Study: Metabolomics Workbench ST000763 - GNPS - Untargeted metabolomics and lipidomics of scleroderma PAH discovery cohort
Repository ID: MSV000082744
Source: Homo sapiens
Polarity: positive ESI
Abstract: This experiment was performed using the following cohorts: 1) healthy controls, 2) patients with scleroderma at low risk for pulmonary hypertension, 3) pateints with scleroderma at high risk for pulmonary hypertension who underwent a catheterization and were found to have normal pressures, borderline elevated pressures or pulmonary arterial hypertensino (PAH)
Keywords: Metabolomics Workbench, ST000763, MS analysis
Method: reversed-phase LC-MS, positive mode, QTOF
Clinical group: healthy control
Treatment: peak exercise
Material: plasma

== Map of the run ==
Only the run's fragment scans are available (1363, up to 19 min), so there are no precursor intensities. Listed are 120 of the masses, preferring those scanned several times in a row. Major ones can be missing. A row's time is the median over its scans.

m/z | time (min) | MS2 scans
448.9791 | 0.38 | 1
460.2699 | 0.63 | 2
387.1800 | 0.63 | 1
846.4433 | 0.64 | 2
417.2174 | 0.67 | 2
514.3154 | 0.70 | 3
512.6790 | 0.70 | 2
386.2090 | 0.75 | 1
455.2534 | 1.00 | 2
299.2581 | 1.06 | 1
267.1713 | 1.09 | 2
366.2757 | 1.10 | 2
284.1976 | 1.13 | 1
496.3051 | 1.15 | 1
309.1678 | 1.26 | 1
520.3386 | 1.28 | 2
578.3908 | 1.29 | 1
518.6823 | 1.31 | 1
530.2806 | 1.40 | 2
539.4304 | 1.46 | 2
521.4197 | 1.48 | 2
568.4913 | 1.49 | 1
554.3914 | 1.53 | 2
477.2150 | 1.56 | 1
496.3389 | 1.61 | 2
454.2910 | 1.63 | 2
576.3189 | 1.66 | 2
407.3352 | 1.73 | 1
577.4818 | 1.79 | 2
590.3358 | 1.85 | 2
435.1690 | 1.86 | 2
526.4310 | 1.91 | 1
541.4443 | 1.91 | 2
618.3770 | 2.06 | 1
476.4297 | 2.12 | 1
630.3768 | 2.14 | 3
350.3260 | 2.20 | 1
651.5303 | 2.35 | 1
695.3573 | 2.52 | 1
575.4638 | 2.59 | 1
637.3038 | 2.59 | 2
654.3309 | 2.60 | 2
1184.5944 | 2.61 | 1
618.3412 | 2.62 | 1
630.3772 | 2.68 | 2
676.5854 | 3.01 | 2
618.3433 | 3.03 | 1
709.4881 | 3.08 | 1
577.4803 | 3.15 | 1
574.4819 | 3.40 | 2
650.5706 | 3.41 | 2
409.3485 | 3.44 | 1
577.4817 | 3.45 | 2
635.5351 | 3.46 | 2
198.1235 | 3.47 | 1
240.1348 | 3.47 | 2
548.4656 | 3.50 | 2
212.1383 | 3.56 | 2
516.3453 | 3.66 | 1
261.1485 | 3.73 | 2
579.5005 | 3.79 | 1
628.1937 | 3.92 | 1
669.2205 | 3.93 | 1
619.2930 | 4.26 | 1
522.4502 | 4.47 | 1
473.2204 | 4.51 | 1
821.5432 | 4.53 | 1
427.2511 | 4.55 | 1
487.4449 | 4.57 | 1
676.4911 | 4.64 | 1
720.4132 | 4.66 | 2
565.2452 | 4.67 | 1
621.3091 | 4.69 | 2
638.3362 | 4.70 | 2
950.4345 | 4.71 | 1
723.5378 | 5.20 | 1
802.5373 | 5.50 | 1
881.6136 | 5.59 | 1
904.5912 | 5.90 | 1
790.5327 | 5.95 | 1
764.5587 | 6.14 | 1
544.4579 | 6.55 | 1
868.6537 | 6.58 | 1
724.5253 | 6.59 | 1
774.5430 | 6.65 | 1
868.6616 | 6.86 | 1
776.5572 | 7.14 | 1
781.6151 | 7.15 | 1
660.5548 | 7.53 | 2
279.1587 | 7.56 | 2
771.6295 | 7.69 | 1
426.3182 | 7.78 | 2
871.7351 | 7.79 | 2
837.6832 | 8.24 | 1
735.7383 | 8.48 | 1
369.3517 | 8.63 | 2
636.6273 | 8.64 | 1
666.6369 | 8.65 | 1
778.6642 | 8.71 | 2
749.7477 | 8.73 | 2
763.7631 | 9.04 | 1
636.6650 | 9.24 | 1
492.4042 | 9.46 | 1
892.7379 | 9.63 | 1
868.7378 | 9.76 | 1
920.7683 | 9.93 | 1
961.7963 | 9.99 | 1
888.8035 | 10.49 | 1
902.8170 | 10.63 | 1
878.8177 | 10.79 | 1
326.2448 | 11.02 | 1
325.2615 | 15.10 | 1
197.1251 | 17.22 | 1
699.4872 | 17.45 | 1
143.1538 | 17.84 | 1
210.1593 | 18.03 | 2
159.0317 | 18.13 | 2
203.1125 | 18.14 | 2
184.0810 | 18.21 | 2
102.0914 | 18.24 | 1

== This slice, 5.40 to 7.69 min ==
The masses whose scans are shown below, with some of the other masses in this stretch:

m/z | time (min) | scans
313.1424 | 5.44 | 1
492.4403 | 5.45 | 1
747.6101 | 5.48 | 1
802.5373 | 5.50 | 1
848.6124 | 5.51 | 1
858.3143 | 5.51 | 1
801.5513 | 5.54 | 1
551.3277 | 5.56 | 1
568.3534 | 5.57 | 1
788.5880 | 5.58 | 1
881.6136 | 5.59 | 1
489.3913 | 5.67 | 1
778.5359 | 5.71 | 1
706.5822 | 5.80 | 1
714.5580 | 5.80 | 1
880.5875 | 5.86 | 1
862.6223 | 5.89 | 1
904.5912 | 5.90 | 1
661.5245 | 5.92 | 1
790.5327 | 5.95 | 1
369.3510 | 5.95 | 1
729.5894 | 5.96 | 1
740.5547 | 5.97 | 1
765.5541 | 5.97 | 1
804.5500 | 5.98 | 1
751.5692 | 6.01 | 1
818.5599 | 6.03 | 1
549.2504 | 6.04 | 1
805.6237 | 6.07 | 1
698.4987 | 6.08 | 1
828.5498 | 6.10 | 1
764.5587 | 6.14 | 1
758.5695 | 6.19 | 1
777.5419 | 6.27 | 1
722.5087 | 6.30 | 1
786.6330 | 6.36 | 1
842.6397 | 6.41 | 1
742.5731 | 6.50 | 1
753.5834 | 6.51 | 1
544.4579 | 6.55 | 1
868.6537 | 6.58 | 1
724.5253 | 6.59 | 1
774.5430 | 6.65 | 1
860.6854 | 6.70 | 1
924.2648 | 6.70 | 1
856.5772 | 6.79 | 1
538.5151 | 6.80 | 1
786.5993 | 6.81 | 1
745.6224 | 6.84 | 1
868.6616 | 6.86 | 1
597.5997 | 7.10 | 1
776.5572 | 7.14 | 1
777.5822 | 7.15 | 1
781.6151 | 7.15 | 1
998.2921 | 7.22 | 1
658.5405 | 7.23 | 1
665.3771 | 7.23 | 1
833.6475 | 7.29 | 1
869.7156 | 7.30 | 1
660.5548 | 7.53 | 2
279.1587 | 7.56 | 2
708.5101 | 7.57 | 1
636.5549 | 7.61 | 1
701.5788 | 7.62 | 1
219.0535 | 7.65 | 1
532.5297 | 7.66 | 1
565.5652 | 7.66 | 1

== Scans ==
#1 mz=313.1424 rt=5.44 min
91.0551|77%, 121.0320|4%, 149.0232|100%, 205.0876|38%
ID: Likely Benzyl butyl phthalate, CCCCOC(=O)c1ccccc1C(=O)OCc1ccccc1 or a close isomer (C19H20O4, [M+H]+). Likely class: Benzene and substituted derivatives.
Chance of each structure for C19H20O4 [M+H]+: Benzyl butyl phthalate, CCCCOC(=O)c1ccccc1C(=O)OCc1ccccc1 0.45; something else 0.55
Peaks: 91.0551 C7H7+; 149.0232 C8H5O3+; 205.0876 C12H13O3+

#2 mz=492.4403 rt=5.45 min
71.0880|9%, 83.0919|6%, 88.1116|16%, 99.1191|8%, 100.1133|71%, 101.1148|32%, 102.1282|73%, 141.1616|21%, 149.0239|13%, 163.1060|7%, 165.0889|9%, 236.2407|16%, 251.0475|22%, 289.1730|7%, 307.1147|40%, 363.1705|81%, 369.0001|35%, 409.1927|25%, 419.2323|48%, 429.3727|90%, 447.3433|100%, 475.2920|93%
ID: Best ion formula, uncertain: C31H58NO3+.

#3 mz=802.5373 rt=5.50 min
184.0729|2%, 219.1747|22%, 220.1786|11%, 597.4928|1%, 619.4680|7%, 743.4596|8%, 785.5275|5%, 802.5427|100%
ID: C44H78NNaO8P+; most likely C44H78NO8P as [M+Na]+. No structure assigned. Likely class: Glycerophospholipids.
Peaks: 219.1747 C15H23O+; 743.4596 C41H69NaO8P+; 802.5427 precursor

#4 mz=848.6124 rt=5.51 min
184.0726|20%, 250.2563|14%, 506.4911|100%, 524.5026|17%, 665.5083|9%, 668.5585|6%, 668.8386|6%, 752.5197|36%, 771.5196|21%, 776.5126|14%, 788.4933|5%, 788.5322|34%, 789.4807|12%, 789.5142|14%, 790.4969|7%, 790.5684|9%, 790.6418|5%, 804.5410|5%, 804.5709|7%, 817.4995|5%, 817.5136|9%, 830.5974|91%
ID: C45H86NO13+; most likely C45H85NO13 as [M+H]+. No structure assigned. Likely class: Sphingolipids.
Peaks: 506.4911 C33H64NO2+; 524.5026 C33H66NO3+; 752.5197 C38H74NO13+; 776.5126 C40H74NO13+; 788.5322 C42H76O13+•; 790.5684 C42H80NO12+; 830.5974 C45H84NO12+

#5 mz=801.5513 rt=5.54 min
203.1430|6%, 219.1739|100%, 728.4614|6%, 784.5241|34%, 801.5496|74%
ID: Tentatively Irganox 3114, CC(C)(C)c1cc(Cn2c(=O)n(Cc3cc(C(C)(C)C)c(O)c(C(C)(C)C)c3)c(=O)n(Cc3cc(C(C)(C)C)c(O)c(C(C)(C)C)c3)c2=O)cc(C(C)(C)C)c1O (C48H69N3O6, [M+NH4]+). Likely class: Benzene and substituted derivatives.
Chance of each structure for C48H69N3O6 [M+NH4]+: Irganox 3114, CC(C)(C)c1cc(Cn2c(=O)n(Cc3cc(C(C)(C)C)c(O)c(C(C)(C)C)c3)c(=O)n(Cc3cc(C(C)(C)C)c(O)c(C(C)(C)C)c3)c2=O)cc(C(C)(C)C)c1O 0.66; something else 0.34
Peaks: 203.1430 C14H19O+; 219.1739 C15H23O+; 728.4614 C44H62N3O6+; 784.5241 C48H70N3O6+; 801.5496 precursor

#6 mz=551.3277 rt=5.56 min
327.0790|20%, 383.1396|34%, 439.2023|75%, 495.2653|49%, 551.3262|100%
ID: Tentatively bis(2,4-ditert-butylphenyl) phenyl phosphate, CC(C)(C)c1ccc(OP(=O)(Oc2ccccc2)Oc2ccc(C(C)(C)C)cc2C(C)(C)C)c(C(C)(C)C)c1 (C34H47O4P, [M+H]+).
Chance of each structure for C34H47O4P [M+H]+: bis(2,4-ditert-butylphenyl) phenyl phosphate, CC(C)(C)c1ccc(OP(=O)(Oc2ccccc2)Oc2ccc(C(C)(C)C)cc2C(C)(C)C)c(C(C)(C)C)c1 0.55; something else 0.45
Peaks: 327.0790 C18H16O4P+; 383.1396 C22H24O4P+; 439.2023 C26H32O4P+; 495.2653 C30H40O4P+; 551.3262 precursor

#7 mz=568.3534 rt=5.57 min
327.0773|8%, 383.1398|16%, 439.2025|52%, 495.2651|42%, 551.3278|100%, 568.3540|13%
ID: Elutes with scan 6, and together they fit one molecule, C34H47O4P, as [M+H]+ there and [M+NH4]+ here. The ion is then C34H51NO4P+.
Chance of each structure for C34H47O4P [M+NH4]+: bis(2,4-ditert-butylphenyl) phenyl phosphate, CC(C)(C)c1ccc(OP(=O)(Oc2ccccc2)Oc2ccc(C(C)(C)C)cc2C(C)(C)C)c(C(C)(C)C)c1 0.22; CC(C)(C)c1ccc(OP(=O)(Oc2ccc(C(C)(C)C)cc2)Oc2ccc(C(C)(C)C)cc2C(C)(C)C)cc1 (in silico) 0.12; something else 0.66
Peaks: 327.0773 C18H16O4P+; 383.1398 C22H24O4P+; 439.2025 C26H32O4P+; 495.2651 C30H40O4P+; 551.3278 C34H48O4P+; 568.3540 precursor

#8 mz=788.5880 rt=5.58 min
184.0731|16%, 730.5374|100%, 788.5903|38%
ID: Best ion formula, uncertain: C42H83N3O8P+.
Chance of each structure for C42H82N3O8P [M+H]+: CCCCCCCCCCCCCCCC(=O)OCC(COP(=O)([O-])OCC[N+](C)(C)C)OC(=O)CCCCCCCCCCCCC1(CCCC)N=N1 0.14; CCCCCCCCCCCCCCCCCC(=O)OCC(COP(=O)([O-])OCC[N+](C)(C)C)OC(=O)CCCCCCCCCCC1(CCCC)N=N1 0.05; CCCCCCCCCCCCCCCCCC(=O)OCC(COP(=O)([O-])OCC[N+](C)(C)C)OC(=O)CCCCC1(CCCCCCCCCC)N=N1 0.03; something else 0.78
Peaks: 730.5374 C40H77NO8P+; 788.5903 precursor

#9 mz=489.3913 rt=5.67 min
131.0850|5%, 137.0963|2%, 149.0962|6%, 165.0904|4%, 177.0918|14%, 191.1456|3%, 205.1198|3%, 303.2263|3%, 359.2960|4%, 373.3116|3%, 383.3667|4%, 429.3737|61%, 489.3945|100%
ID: Ion formula C31H53O4+; adduct and structure open. This scan alone may not settle the call.
Peaks: 131.0850 C10H11+; 137.0963 C9H13O+; 149.0962 C10H13O+; 165.0904 C10H13O2+; 177.0918 C11H13O2+; 359.2960 C24H39O2+; 373.3116 C25H41O2+; 383.3667 C28H47+; 429.3737 C29H49O2+; 489.3945 precursor

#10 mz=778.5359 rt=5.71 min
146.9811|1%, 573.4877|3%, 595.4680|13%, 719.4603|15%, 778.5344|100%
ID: Best ion formula, uncertain: C42H78NNaO8P+. Likely class: Glycerophospholipids.
Peaks: 146.9811 C2H5NaO4P+; 719.4603 C39H69NaO8P+; 778.5344 precursor

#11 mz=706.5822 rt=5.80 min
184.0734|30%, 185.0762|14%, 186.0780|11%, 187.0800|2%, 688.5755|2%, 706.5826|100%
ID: Formula candidates: C38H81N3O6P+, score 0.26. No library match.

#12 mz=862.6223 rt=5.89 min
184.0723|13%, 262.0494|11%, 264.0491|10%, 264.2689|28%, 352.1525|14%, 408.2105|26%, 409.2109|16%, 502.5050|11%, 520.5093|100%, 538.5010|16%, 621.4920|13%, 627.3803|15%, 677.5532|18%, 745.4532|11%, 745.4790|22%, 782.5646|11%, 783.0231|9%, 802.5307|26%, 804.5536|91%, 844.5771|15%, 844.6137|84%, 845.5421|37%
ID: C46H88NO13+; most likely C46H87NO13 as [M+H]+. No structure assigned. Likely class: Sphingolipids.
Peaks: 264.0491 C12H10NO6+; 264.2689 C18H34N+; 408.2105 C29H28O2+•; 409.2109 C21H31NO7+•; 520.5093 C34H66NO2+; 621.4920 C34H69O9+; 677.5532 C38H77O9+; 782.5646 C40H80NO13+; 804.5536 C42H78NO13+; 844.6137 C46H86NO12+

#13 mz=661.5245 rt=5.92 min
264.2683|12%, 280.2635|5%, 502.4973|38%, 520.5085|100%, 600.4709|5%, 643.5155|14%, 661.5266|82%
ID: Probably PE-Cer 34:1;O2, C36H73N2O6P, as [M+H]+.
Peaks: 264.2683 C18H34N+; 280.2635 C18H34NO+; 502.4973 C34H64NO+; 520.5085 C34H66NO2+; 643.5155 C36H72N2O5P+; 661.5266 precursor

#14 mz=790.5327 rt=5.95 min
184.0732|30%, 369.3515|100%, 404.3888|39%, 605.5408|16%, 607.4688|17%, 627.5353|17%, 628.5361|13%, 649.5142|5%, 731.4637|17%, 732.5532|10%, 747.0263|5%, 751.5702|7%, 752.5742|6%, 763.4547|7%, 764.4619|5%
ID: Best ion formula, uncertain: C43H78NNaO8P+.
Peaks: 649.5142 C41H70NaO4+; 731.4637 C40H69NaO8P+

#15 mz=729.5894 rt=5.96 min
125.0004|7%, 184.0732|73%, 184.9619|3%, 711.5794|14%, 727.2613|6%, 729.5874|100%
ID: Fragments are those of a sphingomyelin. Mass fits SM 36:2;O2, C41H81N2O6P, as [M+H]+.
Peaks: 125.0004 C2H6O4P+; 184.0732 C5H15NO4P+; 711.5794 C41H80N2O5P+; 729.5874 precursor

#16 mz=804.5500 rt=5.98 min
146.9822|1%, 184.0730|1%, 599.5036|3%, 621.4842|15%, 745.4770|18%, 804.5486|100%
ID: C44H80NNaO8P+; most likely C44H80NO8P as [M+Na]+. No structure assigned. Likely class: Glycerophospholipids.
Peaks: 146.9822 C2H5NaO4P+; 745.4770 C41H71NaO8P+; 804.5486 precursor

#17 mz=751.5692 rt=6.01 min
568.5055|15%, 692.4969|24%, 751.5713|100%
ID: Elutes with scan 15, and the two masses fit one molecule, C41H81N2O6P, as [M+H]+ there and [M+Na]+ here. [M+Na]+ of SM 36:2;O2, C41H81N2O6P.
Peaks: 692.4969 C38H72NNaO6P+; 751.5713 precursor

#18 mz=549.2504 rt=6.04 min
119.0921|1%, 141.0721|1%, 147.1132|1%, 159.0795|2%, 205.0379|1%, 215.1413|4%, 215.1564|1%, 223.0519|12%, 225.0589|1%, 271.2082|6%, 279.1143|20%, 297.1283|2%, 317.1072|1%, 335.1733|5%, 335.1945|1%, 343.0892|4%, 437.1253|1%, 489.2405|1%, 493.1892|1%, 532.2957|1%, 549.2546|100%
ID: [M+H]+ of C29H42O6P2; a weak lead is CC(C)(C)c1ccc(OP2OCC3(COP(Oc4ccccc4C(C)(C)C)OC3)CO2)c(C(C)(C)C)c1 or something close to it. Likely class: Benzene and substituted derivatives.
Peaks: 159.0795 C11H11O+; 205.0379 C4H15O5P2+; 223.0519 C11H12O3P+; 297.1283 C22H17O+; 317.1072 C14H23O4P2+; 335.1733 C12H33O6P2+; 437.1253 C21H27O6P2+; 493.1892 C25H35O6P2+; 549.2546 precursor

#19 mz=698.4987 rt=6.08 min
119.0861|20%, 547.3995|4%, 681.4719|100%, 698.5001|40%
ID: Best ion formula, uncertain: C42H68NO7+.
Chance of each structure for C42H64O7 [M+NH4]+: CCCCCCCCCCCCCCCCCC(=O)OCC(O)C1OC(c2ccc(C)c(C)c2)OC2COC(c3ccc(C)c(C)c3)OC21 0.14; something else 0.86
Peaks: 119.0861 C9H11+; 547.3995 C33H55O6+; 681.4719 C42H65O7+; 698.5001 precursor

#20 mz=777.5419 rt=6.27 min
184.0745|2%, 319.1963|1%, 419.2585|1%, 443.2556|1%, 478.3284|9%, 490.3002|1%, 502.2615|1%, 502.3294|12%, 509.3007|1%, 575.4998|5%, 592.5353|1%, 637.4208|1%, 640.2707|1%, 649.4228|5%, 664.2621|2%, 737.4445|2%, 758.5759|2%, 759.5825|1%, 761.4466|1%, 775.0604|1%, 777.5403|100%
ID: Tentatively the lipid PS 34:2 (C40H74NO10P, [M+NH4]+). This scan alone may not settle the call.
Peaks: 478.3284 C24H49NO6P+; 502.3294 C26H49NO6P+; 509.3007 C23H46N2O8P+; 637.4208 C31H62N2O9P+; 777.5403 precursor

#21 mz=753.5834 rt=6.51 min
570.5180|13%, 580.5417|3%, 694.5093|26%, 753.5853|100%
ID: Best ion formula, uncertain: C41H83N2NaO6P+.

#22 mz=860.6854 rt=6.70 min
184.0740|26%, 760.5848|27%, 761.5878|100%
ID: Tentatively the lipid PC 40:2 (C48H92NO8P, [M+NH4]+). What was isolated is the M+1 isotope of that ion.

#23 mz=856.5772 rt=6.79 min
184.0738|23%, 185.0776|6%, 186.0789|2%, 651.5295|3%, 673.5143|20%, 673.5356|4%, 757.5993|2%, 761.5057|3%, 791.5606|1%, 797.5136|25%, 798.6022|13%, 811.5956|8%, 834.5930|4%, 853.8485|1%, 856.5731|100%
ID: Ion formula C48H84NNaO8P+; adduct and structure open. Likely class: Glycerophospholipids.
Peaks: 761.5057 C42H75NaO8P+; 797.5136 C45H75NaO8P+

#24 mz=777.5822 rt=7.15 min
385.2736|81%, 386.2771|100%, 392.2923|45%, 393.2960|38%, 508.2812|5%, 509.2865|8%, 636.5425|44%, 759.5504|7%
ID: Best ion formula, uncertain: C46H82O7P+. Another ion of the same compound would help confirm this.
Peaks: 392.2923 C24H40O4+•

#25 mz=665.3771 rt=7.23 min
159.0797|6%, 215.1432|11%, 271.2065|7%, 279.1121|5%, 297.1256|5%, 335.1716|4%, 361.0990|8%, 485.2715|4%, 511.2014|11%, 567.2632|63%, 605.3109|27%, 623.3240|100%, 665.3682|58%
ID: Ion C38H46FN8O2+; neutral C38H45FN8O2, RDBE 20; structure open.
Peaks: 511.2014 C27H24FN8O2+; 567.2632 C31H32FN8O2+; 605.3109 C35H38FN8O+; 623.3240 C35H40FN8O2+; 665.3682 precursor

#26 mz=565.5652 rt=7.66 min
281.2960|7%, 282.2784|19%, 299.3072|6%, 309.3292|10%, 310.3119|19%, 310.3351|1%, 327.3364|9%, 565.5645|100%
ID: Ion formula C36H73N2O2+; adduct and structure open. Likely class: Fatty Acyls.
Peaks: 281.2960 C18H37N2+; 282.2784 C18H36NO+; 299.3072 C18H39N2O+; 309.3292 C20H41N2+; 310.3119 C20H40NO+; 327.3364 C20H43N2O+; 565.5645 precursor

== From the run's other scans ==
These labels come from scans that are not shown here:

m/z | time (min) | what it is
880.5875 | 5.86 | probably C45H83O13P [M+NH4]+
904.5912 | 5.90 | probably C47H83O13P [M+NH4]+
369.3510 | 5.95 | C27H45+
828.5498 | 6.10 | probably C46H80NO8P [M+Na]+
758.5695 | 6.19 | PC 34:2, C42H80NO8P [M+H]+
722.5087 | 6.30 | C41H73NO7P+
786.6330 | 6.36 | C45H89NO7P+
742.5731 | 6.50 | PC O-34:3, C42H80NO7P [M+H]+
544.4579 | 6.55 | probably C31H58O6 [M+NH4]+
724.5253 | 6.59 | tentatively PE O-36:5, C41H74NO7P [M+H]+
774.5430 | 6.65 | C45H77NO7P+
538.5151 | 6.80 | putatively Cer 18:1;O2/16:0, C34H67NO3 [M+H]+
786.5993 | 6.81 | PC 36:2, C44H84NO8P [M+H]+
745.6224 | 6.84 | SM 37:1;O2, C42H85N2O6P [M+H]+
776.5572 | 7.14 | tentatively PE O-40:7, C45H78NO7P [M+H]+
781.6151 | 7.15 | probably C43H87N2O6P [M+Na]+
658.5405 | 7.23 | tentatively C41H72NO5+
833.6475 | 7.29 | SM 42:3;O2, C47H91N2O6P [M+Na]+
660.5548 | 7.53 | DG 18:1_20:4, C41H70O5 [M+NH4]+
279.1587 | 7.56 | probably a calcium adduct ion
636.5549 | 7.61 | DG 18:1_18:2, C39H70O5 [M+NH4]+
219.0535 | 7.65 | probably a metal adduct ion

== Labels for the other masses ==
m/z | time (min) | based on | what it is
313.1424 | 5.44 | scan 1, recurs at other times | likely Benzyl butyl phthalate or an isomer, C19H20O4 [M+H]+, usually a lab contaminant (perhaps background, or a peak's tail)
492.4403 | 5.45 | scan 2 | tentatively C31H58NO3+
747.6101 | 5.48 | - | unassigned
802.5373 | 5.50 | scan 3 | probably C44H78NO8P [M+Na]+
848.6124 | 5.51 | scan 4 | probably C45H85NO13 [M+H]+
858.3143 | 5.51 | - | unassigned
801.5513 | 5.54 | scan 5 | tentatively Irganox 3114, C48H69N3O6 [M+NH4]+, usually a lab contaminant
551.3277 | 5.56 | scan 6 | tentatively bis(2,4-ditert-butylphenyl) phenyl phosphate, C34H47O4P [M+H]+, usually a lab contaminant
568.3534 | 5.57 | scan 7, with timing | probably [M+NH4]+ of the molecule that gives 551.3277 (tentatively bis(2,4-ditert-butylphenyl) phenyl phosphate), usually a lab contaminant
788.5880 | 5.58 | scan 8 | tentatively C42H83N3O8P+
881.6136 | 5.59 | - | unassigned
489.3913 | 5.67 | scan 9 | probably C31H53O4+
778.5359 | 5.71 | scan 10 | tentatively C42H78NNaO8P+
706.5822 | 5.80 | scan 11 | unassigned
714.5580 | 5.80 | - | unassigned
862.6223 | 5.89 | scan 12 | probably C46H87NO13 [M+H]+
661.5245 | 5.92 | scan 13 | likely PE-Cer 34:1;O2, C36H73N2O6P [M+H]+
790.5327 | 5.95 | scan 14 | tentatively C43H78NNaO8P+
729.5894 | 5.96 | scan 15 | SM 36:2;O2, C41H81N2O6P [M+H]+
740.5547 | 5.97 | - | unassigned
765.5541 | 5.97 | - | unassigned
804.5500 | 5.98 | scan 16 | probably C44H80NO8P [M+Na]+
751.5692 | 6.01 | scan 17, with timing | probably [M+Na]+ of the molecule that gives 729.5894 (SM 36:2;O2)
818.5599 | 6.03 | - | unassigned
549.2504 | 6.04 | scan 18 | tentatively CC(C)(C)c1ccc(OP2OCC3(COP(Oc4ccccc4C(C)(C)C)OC3)CO2)c(C(C)(C)C)c1 or an isomer, C29H42O6P2 [M+H]+, usually a lab contaminant
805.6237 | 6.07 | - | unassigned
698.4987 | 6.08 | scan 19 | tentatively C42H68NO7+
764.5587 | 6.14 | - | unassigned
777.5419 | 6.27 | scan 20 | tentatively PS 34:2, C40H74NO10P [M+NH4]+
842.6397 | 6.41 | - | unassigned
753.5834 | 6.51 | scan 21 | tentatively C41H83N2NaO6P+
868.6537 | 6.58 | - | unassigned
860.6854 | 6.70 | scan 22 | perhaps an isotope peak of C48H96N2O8P+
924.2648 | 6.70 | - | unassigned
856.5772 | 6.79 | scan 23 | C48H84NNaO8P+
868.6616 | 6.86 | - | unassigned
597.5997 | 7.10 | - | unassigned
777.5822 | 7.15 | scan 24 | tentatively C46H82O7P+
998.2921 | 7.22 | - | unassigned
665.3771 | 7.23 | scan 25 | C38H46FN8O2+
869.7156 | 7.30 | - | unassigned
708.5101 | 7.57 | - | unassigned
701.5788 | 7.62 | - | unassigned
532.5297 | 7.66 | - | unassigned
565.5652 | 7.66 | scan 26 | C36H73N2O2+

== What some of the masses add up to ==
- At 5.56 min, 2 masses probably come from one molecule, tentatively bis(2,4-ditert-butylphenyl) phenyl phosphate (C34H47O4P), usually a lab contaminant: 551.3277 [M+H]+ and 568.3534 [M+NH4]+.
- At 5.96 min, 2 masses probably come from one molecule, SM 36:2;O2 (C41H81N2O6P): 729.5894 [M+H]+ and 751.5692 [M+Na]+.